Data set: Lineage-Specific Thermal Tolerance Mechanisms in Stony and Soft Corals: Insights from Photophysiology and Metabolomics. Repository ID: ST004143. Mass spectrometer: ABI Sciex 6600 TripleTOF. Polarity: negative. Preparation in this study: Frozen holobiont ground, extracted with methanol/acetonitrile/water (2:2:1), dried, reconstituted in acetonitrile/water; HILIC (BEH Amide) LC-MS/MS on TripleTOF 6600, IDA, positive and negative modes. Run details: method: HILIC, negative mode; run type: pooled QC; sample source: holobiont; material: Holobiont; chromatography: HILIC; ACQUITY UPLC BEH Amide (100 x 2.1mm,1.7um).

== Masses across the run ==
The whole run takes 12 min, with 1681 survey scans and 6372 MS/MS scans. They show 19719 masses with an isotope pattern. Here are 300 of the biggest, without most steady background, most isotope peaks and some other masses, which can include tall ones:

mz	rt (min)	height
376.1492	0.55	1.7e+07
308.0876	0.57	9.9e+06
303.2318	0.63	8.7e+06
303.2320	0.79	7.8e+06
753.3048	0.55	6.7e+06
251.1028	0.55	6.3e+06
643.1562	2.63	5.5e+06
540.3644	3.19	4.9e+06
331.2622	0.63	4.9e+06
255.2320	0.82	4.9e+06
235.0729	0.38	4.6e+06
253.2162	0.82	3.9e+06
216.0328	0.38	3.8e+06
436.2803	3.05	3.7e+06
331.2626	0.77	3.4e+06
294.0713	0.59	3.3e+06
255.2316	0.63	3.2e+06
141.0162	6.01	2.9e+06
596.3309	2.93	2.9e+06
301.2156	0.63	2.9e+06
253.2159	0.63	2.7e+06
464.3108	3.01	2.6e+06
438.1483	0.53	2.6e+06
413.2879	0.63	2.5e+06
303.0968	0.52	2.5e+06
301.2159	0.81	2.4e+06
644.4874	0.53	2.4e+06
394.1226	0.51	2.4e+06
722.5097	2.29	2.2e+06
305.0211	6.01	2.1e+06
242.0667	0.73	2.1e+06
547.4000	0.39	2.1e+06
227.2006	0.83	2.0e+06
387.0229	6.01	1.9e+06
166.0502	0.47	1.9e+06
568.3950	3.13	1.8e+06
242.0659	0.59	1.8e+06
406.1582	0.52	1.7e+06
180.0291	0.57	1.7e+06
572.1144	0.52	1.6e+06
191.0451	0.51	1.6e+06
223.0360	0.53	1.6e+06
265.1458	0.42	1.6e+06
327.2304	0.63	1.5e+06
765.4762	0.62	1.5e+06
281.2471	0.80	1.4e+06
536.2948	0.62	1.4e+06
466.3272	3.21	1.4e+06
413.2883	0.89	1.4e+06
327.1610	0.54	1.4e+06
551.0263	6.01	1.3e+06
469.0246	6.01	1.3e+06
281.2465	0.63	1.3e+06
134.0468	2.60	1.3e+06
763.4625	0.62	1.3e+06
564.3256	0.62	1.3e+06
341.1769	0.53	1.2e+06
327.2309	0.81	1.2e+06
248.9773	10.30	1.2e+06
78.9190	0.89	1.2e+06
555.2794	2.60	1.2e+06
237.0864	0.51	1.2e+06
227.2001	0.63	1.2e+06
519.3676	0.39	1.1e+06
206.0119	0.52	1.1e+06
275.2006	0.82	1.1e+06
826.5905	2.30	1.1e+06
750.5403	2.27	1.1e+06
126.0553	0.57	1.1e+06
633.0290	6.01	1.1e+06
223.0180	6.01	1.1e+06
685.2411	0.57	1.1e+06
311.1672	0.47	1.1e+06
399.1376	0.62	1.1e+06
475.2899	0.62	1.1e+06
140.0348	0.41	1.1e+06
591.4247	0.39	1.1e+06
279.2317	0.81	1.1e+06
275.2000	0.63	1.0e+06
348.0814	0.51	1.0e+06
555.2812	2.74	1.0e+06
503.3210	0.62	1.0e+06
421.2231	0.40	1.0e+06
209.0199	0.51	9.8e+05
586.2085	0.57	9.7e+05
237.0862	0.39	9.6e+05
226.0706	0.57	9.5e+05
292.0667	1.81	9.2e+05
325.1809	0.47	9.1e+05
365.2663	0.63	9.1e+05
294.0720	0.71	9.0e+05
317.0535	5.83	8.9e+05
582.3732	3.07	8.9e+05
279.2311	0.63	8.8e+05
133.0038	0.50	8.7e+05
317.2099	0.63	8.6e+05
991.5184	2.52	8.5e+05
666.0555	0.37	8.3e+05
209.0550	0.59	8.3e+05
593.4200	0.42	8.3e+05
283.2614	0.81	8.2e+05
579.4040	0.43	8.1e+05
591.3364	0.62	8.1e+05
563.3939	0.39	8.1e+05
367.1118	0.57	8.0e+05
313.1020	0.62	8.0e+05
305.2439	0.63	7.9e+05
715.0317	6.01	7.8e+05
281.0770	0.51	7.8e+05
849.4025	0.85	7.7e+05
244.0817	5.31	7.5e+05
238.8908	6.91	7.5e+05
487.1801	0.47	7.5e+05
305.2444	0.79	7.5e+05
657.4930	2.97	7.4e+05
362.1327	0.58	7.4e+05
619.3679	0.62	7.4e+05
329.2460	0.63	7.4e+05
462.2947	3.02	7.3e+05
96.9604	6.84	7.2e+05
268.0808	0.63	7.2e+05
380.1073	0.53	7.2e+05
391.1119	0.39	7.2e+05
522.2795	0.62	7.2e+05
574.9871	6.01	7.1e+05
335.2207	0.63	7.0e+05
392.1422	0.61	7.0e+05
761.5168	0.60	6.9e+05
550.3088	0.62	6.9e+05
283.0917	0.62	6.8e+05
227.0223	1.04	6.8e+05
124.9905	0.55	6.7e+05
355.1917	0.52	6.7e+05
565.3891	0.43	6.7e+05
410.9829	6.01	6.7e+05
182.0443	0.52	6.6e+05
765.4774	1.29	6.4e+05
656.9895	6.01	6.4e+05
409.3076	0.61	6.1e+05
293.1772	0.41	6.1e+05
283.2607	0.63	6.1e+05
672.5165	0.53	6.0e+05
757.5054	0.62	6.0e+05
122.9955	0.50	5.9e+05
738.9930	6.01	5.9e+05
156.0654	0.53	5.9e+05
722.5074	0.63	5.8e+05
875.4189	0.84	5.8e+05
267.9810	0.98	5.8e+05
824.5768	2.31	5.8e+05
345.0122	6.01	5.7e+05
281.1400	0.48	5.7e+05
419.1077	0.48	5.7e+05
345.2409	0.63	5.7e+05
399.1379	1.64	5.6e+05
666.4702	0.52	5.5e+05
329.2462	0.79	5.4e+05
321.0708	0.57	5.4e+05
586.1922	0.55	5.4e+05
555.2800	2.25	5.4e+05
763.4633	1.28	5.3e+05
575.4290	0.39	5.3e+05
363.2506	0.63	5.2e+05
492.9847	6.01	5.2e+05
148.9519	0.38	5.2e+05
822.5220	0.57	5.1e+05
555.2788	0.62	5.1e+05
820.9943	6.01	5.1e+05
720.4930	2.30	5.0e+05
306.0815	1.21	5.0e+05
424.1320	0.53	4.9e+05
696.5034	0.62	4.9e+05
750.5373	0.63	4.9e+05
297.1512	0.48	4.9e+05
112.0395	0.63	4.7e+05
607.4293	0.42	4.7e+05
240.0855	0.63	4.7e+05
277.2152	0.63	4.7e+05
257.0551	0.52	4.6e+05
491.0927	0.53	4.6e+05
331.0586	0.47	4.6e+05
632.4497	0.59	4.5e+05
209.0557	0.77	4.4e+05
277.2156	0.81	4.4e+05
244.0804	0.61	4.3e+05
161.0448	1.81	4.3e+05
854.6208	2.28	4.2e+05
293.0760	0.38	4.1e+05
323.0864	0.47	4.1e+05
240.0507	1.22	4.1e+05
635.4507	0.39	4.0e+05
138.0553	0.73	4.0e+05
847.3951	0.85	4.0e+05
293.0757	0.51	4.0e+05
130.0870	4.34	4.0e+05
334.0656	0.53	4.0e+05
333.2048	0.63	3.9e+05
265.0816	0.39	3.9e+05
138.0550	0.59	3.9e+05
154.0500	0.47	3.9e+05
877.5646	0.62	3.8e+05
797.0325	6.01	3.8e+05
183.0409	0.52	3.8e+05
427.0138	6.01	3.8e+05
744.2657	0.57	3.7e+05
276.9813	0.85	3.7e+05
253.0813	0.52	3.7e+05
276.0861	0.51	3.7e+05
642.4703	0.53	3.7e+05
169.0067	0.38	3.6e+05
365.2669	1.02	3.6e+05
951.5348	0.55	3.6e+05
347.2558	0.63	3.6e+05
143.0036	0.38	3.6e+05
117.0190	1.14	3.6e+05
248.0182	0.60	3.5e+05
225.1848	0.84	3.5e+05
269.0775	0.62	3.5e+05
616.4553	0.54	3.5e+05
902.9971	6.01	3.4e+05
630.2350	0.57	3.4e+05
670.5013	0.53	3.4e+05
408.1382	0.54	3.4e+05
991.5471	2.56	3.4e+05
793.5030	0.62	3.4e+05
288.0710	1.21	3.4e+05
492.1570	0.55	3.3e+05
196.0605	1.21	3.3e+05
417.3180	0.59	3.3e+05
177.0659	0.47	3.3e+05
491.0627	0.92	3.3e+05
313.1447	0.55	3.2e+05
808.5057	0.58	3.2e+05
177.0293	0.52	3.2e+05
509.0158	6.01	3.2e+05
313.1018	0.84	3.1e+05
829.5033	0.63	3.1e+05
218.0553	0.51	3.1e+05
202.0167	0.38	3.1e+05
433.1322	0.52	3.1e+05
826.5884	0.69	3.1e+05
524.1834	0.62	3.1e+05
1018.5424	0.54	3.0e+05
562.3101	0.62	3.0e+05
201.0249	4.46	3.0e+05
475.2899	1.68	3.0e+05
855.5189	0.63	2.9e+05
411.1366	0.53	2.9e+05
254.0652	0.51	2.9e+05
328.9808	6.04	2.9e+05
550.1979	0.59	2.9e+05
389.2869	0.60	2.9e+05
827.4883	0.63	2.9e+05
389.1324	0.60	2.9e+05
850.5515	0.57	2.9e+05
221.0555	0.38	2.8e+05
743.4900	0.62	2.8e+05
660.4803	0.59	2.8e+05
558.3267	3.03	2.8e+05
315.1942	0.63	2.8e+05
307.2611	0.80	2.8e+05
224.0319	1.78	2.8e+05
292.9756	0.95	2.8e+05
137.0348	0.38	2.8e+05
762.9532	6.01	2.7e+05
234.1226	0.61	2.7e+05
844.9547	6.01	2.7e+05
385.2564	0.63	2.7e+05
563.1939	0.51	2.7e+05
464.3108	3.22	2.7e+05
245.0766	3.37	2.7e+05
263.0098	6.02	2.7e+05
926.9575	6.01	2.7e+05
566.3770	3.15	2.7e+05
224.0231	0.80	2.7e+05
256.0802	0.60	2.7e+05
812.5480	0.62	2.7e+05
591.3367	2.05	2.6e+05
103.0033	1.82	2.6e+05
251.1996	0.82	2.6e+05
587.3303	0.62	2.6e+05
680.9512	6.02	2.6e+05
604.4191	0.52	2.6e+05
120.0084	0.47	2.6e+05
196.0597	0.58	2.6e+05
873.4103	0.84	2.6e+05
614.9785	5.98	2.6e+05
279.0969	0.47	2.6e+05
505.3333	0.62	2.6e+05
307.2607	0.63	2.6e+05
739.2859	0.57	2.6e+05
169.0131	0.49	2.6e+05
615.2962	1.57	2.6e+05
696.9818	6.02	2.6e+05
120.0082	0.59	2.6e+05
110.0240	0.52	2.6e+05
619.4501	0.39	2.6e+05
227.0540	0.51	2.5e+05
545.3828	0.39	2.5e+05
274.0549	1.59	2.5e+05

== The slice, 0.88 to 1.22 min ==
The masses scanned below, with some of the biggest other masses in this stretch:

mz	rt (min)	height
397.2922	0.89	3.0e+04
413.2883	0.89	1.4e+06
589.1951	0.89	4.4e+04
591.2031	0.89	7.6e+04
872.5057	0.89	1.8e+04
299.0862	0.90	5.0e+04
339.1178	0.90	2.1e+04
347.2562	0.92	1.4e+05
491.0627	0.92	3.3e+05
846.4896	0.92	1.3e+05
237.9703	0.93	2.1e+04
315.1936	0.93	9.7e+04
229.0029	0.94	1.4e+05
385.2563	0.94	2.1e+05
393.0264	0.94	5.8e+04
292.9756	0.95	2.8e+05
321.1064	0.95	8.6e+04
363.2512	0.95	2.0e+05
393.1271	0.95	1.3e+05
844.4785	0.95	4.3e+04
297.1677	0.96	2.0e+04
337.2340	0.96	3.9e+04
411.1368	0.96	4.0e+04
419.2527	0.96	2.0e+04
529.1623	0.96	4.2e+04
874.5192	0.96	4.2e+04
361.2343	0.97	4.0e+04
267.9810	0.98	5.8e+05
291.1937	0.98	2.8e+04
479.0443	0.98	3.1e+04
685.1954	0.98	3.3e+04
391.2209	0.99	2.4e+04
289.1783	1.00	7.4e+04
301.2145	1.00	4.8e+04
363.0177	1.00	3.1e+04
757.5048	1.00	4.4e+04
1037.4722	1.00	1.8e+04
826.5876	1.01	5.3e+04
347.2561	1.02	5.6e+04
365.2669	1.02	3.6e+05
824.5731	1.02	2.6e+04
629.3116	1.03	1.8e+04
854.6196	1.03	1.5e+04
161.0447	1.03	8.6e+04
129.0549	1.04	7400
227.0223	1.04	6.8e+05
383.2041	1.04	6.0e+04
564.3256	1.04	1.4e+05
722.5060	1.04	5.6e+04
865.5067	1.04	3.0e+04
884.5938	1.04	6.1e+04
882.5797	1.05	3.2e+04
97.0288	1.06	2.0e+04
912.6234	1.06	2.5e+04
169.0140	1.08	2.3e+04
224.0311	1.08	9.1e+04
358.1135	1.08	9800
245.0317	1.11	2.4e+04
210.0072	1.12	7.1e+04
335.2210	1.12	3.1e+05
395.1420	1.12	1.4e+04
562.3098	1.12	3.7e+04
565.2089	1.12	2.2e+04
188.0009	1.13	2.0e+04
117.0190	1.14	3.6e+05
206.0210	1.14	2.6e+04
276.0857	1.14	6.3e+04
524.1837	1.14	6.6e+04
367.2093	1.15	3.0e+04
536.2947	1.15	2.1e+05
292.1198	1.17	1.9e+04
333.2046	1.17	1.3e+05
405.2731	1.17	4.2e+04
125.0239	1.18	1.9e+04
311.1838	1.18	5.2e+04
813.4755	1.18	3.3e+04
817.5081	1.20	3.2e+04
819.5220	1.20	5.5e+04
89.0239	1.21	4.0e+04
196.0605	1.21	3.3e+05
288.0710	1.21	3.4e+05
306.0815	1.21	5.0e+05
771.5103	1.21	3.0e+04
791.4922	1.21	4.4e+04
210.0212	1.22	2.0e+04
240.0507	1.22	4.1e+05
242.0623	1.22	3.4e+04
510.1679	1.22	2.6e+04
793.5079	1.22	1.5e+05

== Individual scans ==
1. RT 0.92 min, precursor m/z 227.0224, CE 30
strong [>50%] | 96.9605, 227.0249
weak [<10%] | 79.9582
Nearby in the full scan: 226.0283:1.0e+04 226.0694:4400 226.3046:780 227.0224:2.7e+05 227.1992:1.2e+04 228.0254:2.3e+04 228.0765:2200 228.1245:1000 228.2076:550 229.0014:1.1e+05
Ion C6H11O7S-, likely [M-H]- of C6H12O7S; structure open. Confidence 0.88.
Annotated peaks:
- 227.0249 precursor
- 96.9605 HO4S-

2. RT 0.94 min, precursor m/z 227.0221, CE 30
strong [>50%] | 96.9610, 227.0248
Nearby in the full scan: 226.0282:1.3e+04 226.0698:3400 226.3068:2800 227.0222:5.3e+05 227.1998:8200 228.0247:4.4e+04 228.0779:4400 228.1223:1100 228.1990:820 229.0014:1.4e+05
Ion C6H11O7S-, likely [M-H]- of C6H12O7S; structure open. Confidence 0.88.
Annotated peaks:
- 227.0248 precursor
- 96.9610 HO4S-

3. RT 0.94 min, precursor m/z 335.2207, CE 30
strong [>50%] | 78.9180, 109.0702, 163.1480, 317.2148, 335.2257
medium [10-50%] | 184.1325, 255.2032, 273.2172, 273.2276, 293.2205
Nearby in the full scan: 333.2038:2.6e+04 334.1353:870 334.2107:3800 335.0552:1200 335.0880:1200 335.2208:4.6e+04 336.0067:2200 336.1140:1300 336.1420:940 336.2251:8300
Best ion formula, uncertain: C20H31O4-. Some main peaks are unassigned, so the spectrum may be mixed.

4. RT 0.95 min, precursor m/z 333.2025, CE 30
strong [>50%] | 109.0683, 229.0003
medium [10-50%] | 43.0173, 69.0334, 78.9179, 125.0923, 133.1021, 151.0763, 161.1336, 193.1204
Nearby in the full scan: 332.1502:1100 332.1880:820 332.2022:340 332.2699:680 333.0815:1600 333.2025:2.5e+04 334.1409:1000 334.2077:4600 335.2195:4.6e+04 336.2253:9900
The ion is C20H29O4-. This scan alone may not settle the call. Some main peaks are unassigned, so the spectrum may be mixed.

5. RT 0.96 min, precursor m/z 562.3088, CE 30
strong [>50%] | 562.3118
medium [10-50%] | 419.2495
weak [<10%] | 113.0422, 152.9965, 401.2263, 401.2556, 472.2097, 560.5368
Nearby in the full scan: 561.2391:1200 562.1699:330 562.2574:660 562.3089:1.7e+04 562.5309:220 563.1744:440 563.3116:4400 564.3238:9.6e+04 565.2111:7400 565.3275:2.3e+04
Best ion formula, uncertain: C27H49NO9P-. This scan alone may not settle the call.

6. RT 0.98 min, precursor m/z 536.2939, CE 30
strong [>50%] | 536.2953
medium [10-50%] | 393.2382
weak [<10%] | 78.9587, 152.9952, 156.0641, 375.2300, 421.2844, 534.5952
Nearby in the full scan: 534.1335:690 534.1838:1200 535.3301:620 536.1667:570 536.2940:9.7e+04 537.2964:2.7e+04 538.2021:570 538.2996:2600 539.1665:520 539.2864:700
Ion C25H47NO9P-, likely [M-H]- of C25H48NO9P; structure open. This scan alone may not settle the call. Confidence 0.78.
Annotated peaks:
- 536.2953 precursor
- 393.2382 C19H38O6P-
- 375.2300 C19H36O5P-
- 152.9952 C3H6O5P-
- 78.9587 O3P-

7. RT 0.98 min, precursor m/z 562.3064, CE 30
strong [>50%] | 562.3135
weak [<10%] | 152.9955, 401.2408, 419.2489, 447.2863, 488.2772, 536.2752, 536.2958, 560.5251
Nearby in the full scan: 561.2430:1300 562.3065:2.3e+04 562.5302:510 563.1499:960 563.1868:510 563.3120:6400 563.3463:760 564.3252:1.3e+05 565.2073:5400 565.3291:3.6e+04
Best ion formula, uncertain: C27H49NO9P-. This scan alone may not settle the call.

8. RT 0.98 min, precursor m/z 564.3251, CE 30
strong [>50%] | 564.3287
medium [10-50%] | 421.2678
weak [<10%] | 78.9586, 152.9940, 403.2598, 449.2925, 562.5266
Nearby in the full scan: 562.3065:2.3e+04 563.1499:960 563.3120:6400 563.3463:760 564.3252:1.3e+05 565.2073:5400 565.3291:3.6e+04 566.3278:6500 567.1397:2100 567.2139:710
Ion C27H51NO9P-, likely [M-H]- of C27H52NO9P; structure open.

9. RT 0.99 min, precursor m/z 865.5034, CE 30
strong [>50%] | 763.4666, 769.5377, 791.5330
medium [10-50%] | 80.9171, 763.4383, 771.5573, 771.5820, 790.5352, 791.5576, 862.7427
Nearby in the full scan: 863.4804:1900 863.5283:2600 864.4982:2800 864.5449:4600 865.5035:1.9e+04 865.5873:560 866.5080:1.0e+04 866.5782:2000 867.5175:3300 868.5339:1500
Best ion formula, uncertain: C42H79N2O12P2-. This ion alone may not settle the call.

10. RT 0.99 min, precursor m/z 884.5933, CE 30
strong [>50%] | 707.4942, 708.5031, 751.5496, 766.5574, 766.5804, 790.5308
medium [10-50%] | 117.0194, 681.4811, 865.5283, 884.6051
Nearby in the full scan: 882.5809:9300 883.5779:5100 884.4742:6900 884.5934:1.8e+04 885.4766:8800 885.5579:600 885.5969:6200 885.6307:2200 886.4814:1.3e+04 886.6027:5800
Best ion formula, uncertain: C48H87NO11P-. This ion alone may not settle the call.

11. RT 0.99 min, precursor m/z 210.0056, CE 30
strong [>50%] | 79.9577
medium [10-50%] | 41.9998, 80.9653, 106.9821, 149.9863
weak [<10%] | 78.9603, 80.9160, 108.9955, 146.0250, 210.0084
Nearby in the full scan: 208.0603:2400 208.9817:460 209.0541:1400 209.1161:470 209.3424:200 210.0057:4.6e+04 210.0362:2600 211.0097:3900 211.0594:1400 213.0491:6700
Likely inorganic or metal-containing ion. Confidence 0.80.

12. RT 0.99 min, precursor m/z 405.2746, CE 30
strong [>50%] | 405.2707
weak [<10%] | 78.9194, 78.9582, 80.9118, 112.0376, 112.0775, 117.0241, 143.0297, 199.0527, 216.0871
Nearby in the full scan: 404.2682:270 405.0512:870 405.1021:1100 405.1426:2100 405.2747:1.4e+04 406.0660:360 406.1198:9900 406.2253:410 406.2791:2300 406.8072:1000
No confident formula. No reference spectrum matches.

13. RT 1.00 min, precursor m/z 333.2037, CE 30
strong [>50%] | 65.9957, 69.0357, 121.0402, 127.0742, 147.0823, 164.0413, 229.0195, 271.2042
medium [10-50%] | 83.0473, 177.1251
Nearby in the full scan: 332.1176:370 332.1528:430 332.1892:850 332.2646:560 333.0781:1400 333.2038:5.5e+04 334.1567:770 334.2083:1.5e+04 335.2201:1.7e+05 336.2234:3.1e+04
Best ion formula, uncertain: C20H29O4-. This scan alone may not settle the call. Some main peaks are unassigned, so the spectrum may be mixed.

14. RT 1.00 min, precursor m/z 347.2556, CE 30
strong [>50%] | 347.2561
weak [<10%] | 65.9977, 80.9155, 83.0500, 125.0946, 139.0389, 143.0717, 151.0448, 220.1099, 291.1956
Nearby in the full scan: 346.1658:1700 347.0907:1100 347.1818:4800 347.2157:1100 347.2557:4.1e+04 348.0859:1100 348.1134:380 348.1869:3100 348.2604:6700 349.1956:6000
Best ion formula, uncertain: C22H35O3-. This scan alone may not settle the call. Confidence 0.78.
Candidates for C22H36O3 [M-H]-, with the chance of each:
- Anacardic acid, CCCCCCCCCCCCCCCc1cccc(O)c1C(=O)O 0.24
- 2-hydroxy-4-pentadecylbenzoic acid, CCCCCCCCCCCCCCCc1ccc(C(=O)O)c(O)c1 0.03
- something else 0.73
Annotated peaks:
- 347.2561 precursor
- 291.1956 C18H27O3-
- 143.0717 C7H11O3-
- 139.0389 C7H7O3-
- 83.0500 C5H7O-

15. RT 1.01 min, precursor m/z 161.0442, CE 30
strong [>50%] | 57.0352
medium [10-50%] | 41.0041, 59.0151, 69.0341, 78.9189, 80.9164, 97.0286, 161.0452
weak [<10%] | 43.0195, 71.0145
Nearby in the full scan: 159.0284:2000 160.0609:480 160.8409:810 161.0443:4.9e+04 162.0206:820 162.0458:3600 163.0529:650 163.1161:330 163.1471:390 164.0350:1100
Ion C6H9O5-, likely [M-H]- of C6H10O5; structure open. Confidence 0.88.
Candidates for C6H10O5 [M-H]-, with the chance of each:
- 5,6-dihydroxy-2-oxohexanoic acid, O=C(O)C(=O)CCC(O)CO 0.07
- 1,6-anhydro-b-glucose, OC1C2COC(O2)C(O)C1O 0.04
- 3-hydroxy-5-(hydroxymethyl)oxolane-3-carboxylic acid, O=C(O)C1(O)COC(CO)C1 0.03
- something else 0.86
Annotated peaks:
- 161.0452 precursor
- 97.0286 C5H5O2-
- 71.0145 C3H3O2-
- 69.0341 C4H5O-
- 59.0151 C2H3O2-
- 57.0352 C3H5O-
- 43.0195 C2H3O-
- 41.0041 C2HO-

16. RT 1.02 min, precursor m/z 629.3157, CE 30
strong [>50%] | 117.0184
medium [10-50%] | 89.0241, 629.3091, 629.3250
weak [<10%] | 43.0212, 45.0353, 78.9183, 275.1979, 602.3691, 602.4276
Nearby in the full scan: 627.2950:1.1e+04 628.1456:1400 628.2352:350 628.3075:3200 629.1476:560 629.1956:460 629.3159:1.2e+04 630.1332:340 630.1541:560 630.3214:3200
Formula candidates: C31H49O13- 0.67. If right, neutral C31H50O13, [M-H]-. Assuming C31H49O13-: fragment formulas: 117.0184 C4H5O4-, 89.0241 C3H5O3-, 45.0353 C2H5O-. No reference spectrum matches.

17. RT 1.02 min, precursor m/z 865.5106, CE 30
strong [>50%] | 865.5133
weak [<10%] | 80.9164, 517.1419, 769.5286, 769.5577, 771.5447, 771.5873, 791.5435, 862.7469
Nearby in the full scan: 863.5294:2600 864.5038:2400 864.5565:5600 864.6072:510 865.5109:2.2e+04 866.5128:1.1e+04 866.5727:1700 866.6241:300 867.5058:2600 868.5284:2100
Best ion formula, uncertain: C42H79N2O12P2-. This ion alone may not settle the call.

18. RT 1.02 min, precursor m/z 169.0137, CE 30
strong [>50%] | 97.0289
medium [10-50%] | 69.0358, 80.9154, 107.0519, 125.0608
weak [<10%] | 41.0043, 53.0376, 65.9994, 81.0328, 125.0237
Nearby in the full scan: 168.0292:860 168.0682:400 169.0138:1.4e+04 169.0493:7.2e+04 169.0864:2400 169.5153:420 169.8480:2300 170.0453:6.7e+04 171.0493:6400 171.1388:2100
Ion C7H5O5-, likely [M-H]- of C7H6O5; structure open. Confidence 0.98.
Annotated peaks:
- 125.0237 C6H5O3-
- 97.0289 C5H5O2-
- 81.0328 C5H5O-
- 69.0358 C4H5O-
- 41.0043 C2HO-

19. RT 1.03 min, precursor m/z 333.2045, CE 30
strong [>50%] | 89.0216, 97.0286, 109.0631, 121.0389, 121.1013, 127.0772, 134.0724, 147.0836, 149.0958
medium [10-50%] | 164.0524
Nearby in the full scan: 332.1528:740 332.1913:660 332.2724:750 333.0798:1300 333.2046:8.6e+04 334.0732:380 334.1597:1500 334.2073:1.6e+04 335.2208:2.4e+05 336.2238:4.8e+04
Best ion formula, uncertain: C20H29O4-. Confidence 0.84.
Annotated peaks:
- 149.0958 C10H13O-
- 127.0772 C7H11O2-
- 121.1013 C9H13-
- 97.0286 C5H5O2-

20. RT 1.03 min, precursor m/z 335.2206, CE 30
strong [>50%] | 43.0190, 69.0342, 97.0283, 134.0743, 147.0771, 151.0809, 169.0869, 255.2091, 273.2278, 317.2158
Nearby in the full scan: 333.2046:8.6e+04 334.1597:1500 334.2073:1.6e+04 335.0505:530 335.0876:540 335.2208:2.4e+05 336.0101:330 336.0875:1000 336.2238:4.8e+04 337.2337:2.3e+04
The ion is C20H31O4-. Confidence 1.00.
Annotated peaks:
- 255.2091 C19H27-
- 169.0869 C9H13O3-
- 97.0283 C5H5O2-
- 69.0342 C4H5O-
- 43.0190 C2H3O-

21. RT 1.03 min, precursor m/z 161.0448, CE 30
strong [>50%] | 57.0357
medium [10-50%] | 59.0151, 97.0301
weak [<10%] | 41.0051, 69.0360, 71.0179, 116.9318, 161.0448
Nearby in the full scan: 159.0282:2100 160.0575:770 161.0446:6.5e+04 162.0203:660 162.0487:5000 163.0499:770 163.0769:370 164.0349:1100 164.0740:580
Ion C6H9O5-, likely [M-H]- of C6H10O5; structure open. Confidence 0.89.
Candidates for C6H10O5 [M-H]-, with the chance of each:
- 5,6-dihydroxy-2-oxohexanoic acid, O=C(O)C(=O)CCC(O)CO 0.07
- 1,6-anhydro-b-glucose, OC1C2COC(O2)C(O)C1O 0.04
- 3-hydroxy-5-(hydroxymethyl)oxolane-3-carboxylic acid, O=C(O)C1(O)COC(CO)C1 0.03
- something else 0.86
Annotated peaks:
- 161.0448 precursor
- 97.0301 C5H5O2-
- 69.0360 C4H5O-
- 59.0151 C2H3O2-
- 57.0357 C3H5O-
- 41.0051 C2HO-

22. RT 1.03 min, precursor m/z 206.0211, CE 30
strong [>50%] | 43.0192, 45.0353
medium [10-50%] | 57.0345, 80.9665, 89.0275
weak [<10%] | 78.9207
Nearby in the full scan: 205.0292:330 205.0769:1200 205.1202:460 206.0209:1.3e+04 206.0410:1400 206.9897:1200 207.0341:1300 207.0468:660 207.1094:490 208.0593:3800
Best ion formula, uncertain: C7H9ClNO4-. This ion alone may not settle the call. Confidence 0.59.
Annotated peaks:
- 57.0345 C3H5O-
- 45.0353 C2H5O-
- 43.0192 C2H3O-

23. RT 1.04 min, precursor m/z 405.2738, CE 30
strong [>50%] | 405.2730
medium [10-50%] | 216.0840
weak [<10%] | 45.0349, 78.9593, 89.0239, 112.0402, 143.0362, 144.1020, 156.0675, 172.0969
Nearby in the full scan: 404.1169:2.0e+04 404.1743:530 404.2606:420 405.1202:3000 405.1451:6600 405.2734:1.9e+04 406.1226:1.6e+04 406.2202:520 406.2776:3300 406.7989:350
Best ion formula, uncertain: C21H42O5P-. This scan alone may not settle the call.

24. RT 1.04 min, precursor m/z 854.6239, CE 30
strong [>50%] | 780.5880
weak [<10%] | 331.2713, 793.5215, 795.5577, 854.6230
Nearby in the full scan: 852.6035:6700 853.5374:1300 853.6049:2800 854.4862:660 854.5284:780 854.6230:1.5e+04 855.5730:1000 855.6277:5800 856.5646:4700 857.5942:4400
Ion C48H89NO9P-, likely [M+CH3COO]- of C46H86NO7P; structure open. Confidence 0.93. Class: Glycerophospholipids.
Annotated peaks:
- 854.6230 precursor
- 780.5880 C45H83NO7P-

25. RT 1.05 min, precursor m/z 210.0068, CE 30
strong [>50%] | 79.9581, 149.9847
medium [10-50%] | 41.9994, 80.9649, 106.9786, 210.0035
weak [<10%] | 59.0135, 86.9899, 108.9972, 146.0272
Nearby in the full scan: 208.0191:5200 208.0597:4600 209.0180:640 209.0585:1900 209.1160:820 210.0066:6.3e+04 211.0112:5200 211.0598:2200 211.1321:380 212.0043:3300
The ion is C5H8NO6S-. Confidence 0.99. Class: Carboxylic acids and derivatives.
Annotated peaks:
- 149.9847 C3H4NO4S-
- 108.9972 C2H5O3S-
- 80.9649 HO3S-
- 59.0135 C2H3O2-
- 41.9994 CNO-

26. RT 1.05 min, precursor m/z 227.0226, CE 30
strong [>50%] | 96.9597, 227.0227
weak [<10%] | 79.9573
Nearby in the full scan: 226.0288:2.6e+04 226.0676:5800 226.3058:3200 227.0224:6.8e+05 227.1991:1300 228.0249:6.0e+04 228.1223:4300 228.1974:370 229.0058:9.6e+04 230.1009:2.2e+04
Ion C6H11O7S-, likely [M-H]- of C6H12O7S; structure open. Confidence 0.88.
Annotated peaks:
- 227.0227 precursor
- 96.9597 HO4S-

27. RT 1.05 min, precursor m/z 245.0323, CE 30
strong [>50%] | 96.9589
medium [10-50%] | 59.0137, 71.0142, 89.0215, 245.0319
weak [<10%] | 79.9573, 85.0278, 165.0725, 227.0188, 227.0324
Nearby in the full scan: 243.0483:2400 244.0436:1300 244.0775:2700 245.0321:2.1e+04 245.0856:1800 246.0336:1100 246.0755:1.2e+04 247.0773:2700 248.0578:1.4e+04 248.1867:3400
Best ion formula, uncertain: C6H13O8S-. Confidence 0.68.
Annotated peaks:
- 245.0319 precursor
- 96.9589 HO4S-
- 71.0142 C3H3O2-
- 59.0137 C2H3O2-

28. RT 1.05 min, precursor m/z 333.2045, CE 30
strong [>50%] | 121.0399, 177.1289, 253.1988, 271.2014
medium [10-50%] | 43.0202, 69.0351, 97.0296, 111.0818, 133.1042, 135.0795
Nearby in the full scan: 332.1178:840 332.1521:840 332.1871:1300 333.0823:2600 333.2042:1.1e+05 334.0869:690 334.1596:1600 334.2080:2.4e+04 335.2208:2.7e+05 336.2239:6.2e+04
Best ion formula, uncertain: C20H29O4-. Confidence 0.84.
Annotated peaks:
- 253.1988 C19H25-
- 177.1289 C12H17O-
- 135.0795 C9H11O-
- 111.0818 C7H11O-
- 97.0296 C5H5O2-
- 69.0351 C4H5O-
- 43.0202 C2H3O-

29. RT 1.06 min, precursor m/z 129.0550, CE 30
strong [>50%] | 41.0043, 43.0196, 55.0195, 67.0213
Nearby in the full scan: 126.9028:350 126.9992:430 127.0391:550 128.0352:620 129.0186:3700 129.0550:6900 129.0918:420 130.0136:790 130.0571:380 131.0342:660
The ion is C6H9O3-. Confidence 0.99.
Annotated peaks:
- 55.0195 C3H3O-
- 43.0196 C2H3O-
- 41.0043 C2HO-

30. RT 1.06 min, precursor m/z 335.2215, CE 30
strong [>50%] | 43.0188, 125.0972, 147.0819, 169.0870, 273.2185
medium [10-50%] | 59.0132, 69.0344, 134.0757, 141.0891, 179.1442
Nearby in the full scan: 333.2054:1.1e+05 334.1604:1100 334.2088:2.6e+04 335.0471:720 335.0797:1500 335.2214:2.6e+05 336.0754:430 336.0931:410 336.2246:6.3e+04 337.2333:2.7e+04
The ion is C20H31O4-. Confidence 1.00.
Annotated peaks:
- 179.1442 C12H19O-
- 169.0870 C9H13O3-
- 147.0819 C10H11O-
- 125.0972 C8H13O-
- 69.0344 C4H5O-
- 59.0132 C2H3O2-
- 43.0188 C2H3O-

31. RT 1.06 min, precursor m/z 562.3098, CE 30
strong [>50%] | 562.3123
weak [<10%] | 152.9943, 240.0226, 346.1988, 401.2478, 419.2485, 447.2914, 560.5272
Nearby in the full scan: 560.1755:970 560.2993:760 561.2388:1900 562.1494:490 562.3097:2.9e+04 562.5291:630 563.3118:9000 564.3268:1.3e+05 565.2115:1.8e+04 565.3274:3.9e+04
Best ion formula, uncertain: C27H49NO9P-. This scan alone may not settle the call.

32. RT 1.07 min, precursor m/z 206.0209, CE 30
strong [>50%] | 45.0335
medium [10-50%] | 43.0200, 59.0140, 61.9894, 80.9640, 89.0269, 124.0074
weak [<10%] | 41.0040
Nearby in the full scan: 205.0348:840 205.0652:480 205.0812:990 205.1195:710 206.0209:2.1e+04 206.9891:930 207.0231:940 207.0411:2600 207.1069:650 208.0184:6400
Best ion formula, uncertain: C7H9ClNO4-. This ion alone may not settle the call. Confidence 0.56.
Annotated peaks:
- 59.0140 C2H3O2-
- 45.0335 C2H5O-
- 43.0200 C2H3O-
- 41.0040 C2HO-

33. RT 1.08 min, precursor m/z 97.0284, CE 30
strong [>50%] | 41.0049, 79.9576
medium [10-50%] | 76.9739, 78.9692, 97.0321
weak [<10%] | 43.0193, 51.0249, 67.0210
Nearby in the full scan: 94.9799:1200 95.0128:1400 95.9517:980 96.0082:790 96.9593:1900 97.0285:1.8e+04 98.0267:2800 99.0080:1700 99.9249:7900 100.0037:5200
Best ion formula, uncertain: C5H5O2-. Some main peaks are unassigned, so the spectrum may be mixed.

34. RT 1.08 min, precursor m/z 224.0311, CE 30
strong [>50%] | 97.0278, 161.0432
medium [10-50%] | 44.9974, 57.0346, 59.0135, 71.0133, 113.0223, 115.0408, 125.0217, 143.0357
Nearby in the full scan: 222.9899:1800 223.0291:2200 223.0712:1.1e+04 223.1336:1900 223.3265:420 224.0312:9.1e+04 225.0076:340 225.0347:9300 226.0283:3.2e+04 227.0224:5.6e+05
Ion C7H11ClNO5-, likely [M+Cl]- of C7H11NO5; structure open. Confidence 0.71.
Candidates for C7H11NO5 [M+Cl]-, with the chance of each:
- N#CC1(O)CC(O)C(O)C(O)C1O (in silico) 0.16
- something else 0.84
Annotated peaks:
- 143.0357 C6H7O4-
- 115.0408 C5H7O3-
- 97.0278 C5H5O2-
- 71.0133 C3H3O2-
- 59.0135 C2H3O2-
- 57.0346 C3H5O-
- 44.9974 CHO2-

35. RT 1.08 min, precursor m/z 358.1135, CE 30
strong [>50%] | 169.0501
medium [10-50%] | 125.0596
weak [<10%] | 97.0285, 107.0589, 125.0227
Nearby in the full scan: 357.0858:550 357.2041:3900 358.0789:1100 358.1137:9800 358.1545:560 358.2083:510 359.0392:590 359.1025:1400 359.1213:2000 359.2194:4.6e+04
Formula candidates: C15H20NO9- 0.75; C16H24NO4S2- 0.09. If right, neutral C15H21NO9, [M-H]-. Assuming C15H20NO9-: assigned ions: 169.0501 C8H9O4-, 125.0596 C7H9O2-, 125.0227 C6H5O3-, 97.0285 C5H5O2-. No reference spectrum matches.

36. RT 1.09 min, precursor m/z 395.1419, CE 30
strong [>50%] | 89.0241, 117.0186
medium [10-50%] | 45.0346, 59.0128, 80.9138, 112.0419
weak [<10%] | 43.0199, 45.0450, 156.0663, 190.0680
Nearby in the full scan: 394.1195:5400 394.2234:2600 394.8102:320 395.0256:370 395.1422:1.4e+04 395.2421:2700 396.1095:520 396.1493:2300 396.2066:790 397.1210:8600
Small ions: 112.0419 C5H6NO2-, 89.0241 C3H5O3-, 59.0128 C2H3O2-, 45.0346 C2H5O-, 43.0199 C2H3O-. Formula candidates: C18H23N2O8- 0.09. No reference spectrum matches.

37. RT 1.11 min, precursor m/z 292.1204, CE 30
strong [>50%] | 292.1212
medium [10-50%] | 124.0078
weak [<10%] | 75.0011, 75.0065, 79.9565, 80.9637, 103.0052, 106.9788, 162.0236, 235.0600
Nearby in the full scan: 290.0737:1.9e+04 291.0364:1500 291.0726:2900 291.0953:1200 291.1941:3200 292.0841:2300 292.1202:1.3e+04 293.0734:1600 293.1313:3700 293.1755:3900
Ion C12H22NO5S-, likely [M-H]- of C12H23NO5S; structure open. Confidence 0.92.
Annotated peaks:
- 292.1212 precursor
- 162.0236 C5H8NO3S-
- 124.0078 C2H6NO3S-
- 106.9788 C2H3O3S-
- 103.0052 C3H3O4-
- 80.9637 HO3S-

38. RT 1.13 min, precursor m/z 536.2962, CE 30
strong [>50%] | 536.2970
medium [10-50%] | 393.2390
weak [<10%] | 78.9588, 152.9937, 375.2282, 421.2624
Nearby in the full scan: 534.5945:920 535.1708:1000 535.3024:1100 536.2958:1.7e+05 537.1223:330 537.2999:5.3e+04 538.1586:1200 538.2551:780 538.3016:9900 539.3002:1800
Ion C25H47NO9P-, likely [M-H]- of C25H48NO9P; structure open. Confidence 0.85.
Annotated peaks:
- 536.2970 precursor
- 421.2624 C24H37O6-
- 393.2390 C19H38O6P-
- 375.2282 C19H36O5P-
- 152.9937 C3H6O5P-
- 78.9588 O3P-

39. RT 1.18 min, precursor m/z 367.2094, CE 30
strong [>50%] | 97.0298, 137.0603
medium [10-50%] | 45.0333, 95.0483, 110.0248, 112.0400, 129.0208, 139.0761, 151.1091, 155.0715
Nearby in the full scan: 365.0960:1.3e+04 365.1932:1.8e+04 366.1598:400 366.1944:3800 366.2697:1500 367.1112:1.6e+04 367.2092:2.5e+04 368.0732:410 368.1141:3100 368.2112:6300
Ion C20H31O6-, likely [M-H]- of C20H32O6; structure open. This scan alone may not settle the call. Confidence 0.86.
Annotated peaks:
- 155.0715 C8H11O3-
- 139.0761 C8H11O2-
- 137.0603 C8H9O2-
- 129.0208 C5H5O4-
- 97.0298 C5H5O2-
- 95.0483 C6H7O-
- 45.0333 C2H5O-

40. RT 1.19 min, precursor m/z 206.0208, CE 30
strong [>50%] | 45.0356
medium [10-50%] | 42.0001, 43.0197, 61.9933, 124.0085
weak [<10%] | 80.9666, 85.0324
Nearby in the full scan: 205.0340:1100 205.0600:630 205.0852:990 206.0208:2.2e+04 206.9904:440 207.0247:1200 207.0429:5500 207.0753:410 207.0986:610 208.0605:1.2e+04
Formula candidates: C6H9NO5P- 0.62; C7H9ClNO4- 0.16. If right, neutral C6H10NO5P, [M-H]-. Assuming C6H9NO5P-: assigned ions: 45.0356 C2H5O-, 43.0197 C2H3O-, 42.0001 CNO-. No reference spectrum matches.

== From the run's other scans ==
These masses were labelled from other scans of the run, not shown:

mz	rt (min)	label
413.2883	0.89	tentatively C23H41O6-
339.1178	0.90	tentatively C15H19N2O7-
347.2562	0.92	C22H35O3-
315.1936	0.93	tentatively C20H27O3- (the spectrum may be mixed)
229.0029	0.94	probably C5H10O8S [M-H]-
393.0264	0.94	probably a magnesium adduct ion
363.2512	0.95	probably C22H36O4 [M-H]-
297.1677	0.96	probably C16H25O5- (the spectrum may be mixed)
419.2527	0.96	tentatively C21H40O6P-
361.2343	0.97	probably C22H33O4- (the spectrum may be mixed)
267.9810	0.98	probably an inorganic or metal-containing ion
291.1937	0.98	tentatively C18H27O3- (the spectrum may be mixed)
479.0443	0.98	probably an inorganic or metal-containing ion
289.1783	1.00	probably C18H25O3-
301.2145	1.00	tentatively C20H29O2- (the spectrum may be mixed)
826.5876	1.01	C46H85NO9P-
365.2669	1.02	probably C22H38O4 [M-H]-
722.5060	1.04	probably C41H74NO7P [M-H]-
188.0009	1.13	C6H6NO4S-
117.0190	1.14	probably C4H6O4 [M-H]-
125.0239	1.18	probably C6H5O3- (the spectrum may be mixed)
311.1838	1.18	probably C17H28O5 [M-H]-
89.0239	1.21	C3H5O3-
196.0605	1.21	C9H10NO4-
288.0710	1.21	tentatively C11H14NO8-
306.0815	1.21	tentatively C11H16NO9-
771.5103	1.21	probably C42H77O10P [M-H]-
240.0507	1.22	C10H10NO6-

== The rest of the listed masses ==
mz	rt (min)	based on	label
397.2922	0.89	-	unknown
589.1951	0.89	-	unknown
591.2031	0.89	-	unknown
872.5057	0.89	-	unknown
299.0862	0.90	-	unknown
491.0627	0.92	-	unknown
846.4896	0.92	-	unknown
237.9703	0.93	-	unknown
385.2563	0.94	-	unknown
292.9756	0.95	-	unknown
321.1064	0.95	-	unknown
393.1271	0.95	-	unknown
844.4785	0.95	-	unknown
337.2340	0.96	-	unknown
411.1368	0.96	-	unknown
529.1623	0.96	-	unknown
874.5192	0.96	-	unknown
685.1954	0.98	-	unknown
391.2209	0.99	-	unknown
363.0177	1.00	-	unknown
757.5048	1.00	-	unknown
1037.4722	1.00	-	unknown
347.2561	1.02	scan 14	tentatively C22H35O3-
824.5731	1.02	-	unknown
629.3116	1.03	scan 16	unknown
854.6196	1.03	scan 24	probably C46H86NO7P [M+CH3COO]-
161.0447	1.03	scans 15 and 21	probably C6H10O5 [M-H]-
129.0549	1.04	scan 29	C6H9O3-
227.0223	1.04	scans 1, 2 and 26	probably C6H12O7S [M-H]-
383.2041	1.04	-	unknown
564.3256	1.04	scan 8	probably C27H52NO9P [M-H]-
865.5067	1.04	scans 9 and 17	tentatively C42H79N2O12P2-
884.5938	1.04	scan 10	tentatively C48H87NO11P-
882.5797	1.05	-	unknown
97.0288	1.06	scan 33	tentatively C5H5O2- (the spectrum may be mixed)
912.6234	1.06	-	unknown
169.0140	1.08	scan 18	probably C7H6O5 [M-H]-
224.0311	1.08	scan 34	probably C7H11NO5 [M+Cl]-
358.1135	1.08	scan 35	unknown
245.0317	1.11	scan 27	tentatively C6H13O8S-
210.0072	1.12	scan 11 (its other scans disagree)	probably an inorganic or metal-containing ion
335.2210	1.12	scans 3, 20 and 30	tentatively C20H31O4- (the spectrum may be mixed)
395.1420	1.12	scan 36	unknown
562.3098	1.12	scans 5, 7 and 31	tentatively C27H49NO9P-
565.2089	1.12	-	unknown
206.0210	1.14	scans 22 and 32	tentatively C7H9ClNO4-
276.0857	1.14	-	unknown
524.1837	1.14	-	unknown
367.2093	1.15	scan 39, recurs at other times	probably C20H32O6 [M-H]- (perhaps background, or a peak's tail)
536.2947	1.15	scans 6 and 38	probably C25H48NO9P [M-H]-
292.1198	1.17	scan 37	probably C12H23NO5S [M-H]-
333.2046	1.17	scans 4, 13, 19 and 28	probably C20H29O4- (the spectrum may be mixed)
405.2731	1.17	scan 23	tentatively C21H42O5P-
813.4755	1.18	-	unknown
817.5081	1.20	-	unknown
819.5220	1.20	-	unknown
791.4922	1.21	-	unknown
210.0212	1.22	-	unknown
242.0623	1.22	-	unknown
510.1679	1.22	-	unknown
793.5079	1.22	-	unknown